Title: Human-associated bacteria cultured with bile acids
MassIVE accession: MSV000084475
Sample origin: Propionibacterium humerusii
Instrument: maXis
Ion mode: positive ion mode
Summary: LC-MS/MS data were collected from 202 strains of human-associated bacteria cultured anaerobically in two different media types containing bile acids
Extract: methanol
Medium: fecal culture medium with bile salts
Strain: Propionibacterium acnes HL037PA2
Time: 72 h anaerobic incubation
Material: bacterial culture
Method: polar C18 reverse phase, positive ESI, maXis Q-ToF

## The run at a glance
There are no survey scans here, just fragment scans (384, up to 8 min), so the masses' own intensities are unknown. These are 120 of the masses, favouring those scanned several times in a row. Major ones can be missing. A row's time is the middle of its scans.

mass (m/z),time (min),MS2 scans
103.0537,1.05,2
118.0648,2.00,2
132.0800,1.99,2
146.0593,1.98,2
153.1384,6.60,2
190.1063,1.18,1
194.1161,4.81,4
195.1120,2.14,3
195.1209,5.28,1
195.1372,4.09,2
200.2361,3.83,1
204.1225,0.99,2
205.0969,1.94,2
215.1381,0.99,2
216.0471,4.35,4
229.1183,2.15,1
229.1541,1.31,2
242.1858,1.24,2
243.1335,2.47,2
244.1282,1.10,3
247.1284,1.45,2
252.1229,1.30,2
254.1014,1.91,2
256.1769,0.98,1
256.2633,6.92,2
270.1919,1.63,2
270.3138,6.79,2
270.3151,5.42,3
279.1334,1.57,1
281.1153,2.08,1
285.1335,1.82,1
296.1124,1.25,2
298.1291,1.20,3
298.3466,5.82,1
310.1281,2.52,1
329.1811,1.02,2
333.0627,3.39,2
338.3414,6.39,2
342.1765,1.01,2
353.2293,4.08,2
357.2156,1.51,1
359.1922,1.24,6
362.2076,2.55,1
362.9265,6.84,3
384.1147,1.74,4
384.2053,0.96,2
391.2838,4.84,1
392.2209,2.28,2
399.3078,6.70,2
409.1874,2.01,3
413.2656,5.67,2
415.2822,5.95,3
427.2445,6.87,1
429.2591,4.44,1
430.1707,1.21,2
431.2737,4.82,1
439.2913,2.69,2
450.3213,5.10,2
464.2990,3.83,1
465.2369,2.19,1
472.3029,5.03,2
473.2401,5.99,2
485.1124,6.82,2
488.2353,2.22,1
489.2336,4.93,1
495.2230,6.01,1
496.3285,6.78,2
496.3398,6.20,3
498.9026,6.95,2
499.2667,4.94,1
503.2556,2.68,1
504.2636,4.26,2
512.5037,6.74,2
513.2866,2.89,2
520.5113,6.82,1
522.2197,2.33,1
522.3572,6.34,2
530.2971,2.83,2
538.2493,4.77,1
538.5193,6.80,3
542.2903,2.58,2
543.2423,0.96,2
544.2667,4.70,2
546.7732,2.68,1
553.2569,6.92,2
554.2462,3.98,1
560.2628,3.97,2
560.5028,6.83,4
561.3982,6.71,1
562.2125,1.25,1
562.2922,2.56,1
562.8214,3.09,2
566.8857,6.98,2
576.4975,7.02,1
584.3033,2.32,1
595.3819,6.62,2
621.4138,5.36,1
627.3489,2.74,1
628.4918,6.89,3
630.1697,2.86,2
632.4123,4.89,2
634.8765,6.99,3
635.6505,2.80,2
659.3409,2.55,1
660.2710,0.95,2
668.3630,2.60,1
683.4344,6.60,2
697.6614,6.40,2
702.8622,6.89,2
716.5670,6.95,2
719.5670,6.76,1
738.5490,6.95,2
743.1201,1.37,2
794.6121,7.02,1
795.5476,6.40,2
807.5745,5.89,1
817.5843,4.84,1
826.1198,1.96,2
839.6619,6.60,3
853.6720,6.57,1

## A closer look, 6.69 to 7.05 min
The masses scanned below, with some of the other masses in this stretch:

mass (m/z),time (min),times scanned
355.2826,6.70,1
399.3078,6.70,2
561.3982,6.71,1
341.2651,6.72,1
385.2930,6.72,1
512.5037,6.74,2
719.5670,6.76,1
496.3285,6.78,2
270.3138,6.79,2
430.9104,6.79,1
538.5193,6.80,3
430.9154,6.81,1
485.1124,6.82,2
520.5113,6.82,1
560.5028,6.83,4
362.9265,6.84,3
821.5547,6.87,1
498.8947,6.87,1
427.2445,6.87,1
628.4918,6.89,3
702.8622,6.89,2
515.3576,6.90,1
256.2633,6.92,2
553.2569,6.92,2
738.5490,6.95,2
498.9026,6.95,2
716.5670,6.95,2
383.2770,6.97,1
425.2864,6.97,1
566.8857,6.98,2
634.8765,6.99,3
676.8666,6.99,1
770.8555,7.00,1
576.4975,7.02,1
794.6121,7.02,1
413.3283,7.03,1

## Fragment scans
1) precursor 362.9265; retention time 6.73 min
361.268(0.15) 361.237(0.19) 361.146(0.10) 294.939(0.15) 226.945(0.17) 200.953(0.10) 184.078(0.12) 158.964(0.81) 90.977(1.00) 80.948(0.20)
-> Reads as salt cluster ion. Confidence 0.80.

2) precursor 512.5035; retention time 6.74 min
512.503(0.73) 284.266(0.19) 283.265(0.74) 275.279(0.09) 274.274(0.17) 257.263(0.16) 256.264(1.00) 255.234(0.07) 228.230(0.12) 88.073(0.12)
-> The ion is C32H66NO3+. A better scan would help confirm this.

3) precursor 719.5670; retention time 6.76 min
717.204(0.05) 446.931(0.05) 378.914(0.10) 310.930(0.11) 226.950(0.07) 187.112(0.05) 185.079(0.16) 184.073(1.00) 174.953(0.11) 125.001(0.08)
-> Best ion formula, uncertain: C39H80N2O7P+. A better scan would help confirm this. Confidence 0.74.
Peaks:
  184.073 C5H15NO4P+
  187.112 C13H15O+

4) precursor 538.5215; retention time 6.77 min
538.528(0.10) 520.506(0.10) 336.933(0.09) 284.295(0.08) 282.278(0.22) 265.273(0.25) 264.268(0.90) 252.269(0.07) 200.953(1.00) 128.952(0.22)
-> [M+H]+ of Cer 18:1;O2/16:0, C34H67NO3 (rule-based lipid annotation).
Peaks:
  252.269 C17H34N+
  264.268 C18H34N+
  282.278 C18H36NO+
  284.295 C18H38NO+
  520.506 C34H66NO2+ (H2O lost)

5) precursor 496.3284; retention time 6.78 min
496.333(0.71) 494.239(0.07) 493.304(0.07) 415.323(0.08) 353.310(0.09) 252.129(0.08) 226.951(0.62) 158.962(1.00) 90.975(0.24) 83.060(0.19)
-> Fragments with one fitting formula: 83.060 C4H7N2+. Formula: undetermined. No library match.

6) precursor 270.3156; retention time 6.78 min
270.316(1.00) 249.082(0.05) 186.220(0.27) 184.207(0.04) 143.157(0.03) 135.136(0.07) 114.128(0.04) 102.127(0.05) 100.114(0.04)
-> The ion is C18H40N+.

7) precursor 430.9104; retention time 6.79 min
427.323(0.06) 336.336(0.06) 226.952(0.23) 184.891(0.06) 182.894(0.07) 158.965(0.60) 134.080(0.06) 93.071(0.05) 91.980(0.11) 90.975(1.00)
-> Reads as salt cluster ion. Confidence 0.84.

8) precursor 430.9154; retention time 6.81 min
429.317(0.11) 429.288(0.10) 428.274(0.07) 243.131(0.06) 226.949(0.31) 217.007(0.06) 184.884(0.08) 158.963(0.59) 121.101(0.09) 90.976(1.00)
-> Reads as salt cluster ion. Confidence 0.84.

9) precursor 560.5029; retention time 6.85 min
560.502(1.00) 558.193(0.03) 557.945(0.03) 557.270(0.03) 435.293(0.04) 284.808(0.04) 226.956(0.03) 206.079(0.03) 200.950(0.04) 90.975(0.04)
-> Elutes with scan 4, and together they fit one molecule, C34H67NO3, as [M+H]+ there and [M+Na]+ here. That would make the ion C34H67NNaO3+.

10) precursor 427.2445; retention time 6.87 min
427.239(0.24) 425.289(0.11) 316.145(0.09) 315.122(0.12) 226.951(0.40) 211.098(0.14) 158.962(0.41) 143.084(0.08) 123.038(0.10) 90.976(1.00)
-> Best ion formula, uncertain: C24H36NaO5+. A better scan would help confirm this. Much of the strong signal is not assigned to this ion.

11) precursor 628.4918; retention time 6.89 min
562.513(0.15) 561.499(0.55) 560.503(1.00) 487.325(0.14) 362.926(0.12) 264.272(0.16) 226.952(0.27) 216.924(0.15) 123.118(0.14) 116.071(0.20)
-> Fragments with one fitting formula: 123.118 C9H15+, 116.071 C5H10NO2+. Formula: undetermined. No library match.

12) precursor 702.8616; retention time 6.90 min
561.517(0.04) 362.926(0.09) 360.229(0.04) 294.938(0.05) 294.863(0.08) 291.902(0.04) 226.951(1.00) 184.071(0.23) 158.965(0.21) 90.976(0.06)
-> Reads as salt cluster ion. A better scan would help confirm this. Confidence 0.72.

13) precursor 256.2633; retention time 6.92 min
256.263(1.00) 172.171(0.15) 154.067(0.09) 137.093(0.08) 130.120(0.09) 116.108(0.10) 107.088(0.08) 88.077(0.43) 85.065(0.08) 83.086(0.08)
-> The ion is C16H34NO+. A better scan would help confirm this.

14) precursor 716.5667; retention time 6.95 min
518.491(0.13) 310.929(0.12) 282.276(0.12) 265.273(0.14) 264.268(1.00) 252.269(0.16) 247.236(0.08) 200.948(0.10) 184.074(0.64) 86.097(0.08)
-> Fragments with one fitting formula: 86.097 C5H12N+. Formula: undetermined. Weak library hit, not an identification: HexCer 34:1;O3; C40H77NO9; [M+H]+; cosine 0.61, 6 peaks.

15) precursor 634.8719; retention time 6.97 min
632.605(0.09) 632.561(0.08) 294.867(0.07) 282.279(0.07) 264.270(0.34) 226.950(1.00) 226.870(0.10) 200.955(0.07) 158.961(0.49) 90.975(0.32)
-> Reads as salt cluster ion. A better scan would help confirm this. Confidence 0.76.

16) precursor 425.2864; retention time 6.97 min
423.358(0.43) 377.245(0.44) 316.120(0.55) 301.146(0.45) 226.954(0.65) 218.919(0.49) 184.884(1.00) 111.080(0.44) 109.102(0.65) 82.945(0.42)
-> Best ion formula, uncertain: C22H42NaO6+. A better scan would help confirm this. Much of the strong signal is not assigned to this ion.

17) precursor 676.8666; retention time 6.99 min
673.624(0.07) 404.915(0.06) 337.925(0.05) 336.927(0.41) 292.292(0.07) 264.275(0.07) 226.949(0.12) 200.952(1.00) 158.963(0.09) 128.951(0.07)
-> Reads as inorganic or metal-containing ion. Confidence 0.80.

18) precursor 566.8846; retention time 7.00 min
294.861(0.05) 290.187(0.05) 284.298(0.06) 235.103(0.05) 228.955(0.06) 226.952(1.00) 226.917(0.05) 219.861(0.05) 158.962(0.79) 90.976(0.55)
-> Reads as salt cluster ion. Confidence 0.80.

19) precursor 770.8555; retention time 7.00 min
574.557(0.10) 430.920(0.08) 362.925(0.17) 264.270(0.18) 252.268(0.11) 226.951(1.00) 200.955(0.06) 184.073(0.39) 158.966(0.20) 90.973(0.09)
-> Reads as salt cluster ion. A better scan would help confirm this. Confidence 0.87.

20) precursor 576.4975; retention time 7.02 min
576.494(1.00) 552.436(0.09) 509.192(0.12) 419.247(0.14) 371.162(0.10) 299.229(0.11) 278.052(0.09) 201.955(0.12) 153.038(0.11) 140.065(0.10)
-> Best ion formula, uncertain: C34H67NNaO4+. Another ion of the same compound would help confirm this.

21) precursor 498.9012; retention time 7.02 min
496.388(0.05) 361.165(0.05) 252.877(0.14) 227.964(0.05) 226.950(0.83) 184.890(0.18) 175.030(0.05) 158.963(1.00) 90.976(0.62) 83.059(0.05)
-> Reads as salt cluster ion. Confidence 0.96.

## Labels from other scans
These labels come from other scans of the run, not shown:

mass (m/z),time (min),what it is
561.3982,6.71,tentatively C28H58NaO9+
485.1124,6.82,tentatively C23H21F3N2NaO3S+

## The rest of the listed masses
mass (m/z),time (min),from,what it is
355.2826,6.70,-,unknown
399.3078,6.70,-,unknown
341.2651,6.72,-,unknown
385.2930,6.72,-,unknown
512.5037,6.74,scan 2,probably C32H66NO3+
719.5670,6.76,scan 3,tentatively C39H80N2O7P+
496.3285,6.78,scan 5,unknown
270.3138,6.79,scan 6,probably C18H40N+
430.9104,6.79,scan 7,probably a salt cluster ion
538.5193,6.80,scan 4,"Cer 18:1;O2/16:0, C34H67NO3 [M+H]+"
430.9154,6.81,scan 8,probably a salt cluster ion
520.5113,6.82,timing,probably [M+H-H2O]+ of the molecule that gives 538.5193 (Cer 18:1;O2/16:0)
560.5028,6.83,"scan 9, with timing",probably [M+Na]+ of the molecule that gives 538.5193 (Cer 18:1;O2/16:0)
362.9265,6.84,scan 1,probably a salt cluster ion
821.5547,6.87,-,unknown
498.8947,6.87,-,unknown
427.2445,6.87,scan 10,tentatively C24H36NaO5+ (the spectrum may be mixed)
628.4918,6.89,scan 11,unknown
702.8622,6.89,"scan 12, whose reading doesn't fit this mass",unknown
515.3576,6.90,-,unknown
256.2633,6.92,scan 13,probably C16H34NO+
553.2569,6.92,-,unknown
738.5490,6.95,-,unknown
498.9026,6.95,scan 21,probably a salt cluster ion
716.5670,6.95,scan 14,unknown
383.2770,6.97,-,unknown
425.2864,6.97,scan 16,tentatively C22H42NaO6+ (the spectrum may be mixed)
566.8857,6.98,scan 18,probably a salt cluster ion
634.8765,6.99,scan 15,probably a salt cluster ion
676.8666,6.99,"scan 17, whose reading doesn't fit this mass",unknown
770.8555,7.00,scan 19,probably a salt cluster ion
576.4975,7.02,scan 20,tentatively C34H67NNaO4+
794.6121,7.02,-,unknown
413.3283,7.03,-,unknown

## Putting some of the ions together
- At 6.80 min, 3 masses probably come from one molecule, Cer 18:1;O2/16:0 (C34H67NO3): 538.5193 [M+H]+, 560.5028 [M+Na]+ and 520.5113 [M+H-H2O]+.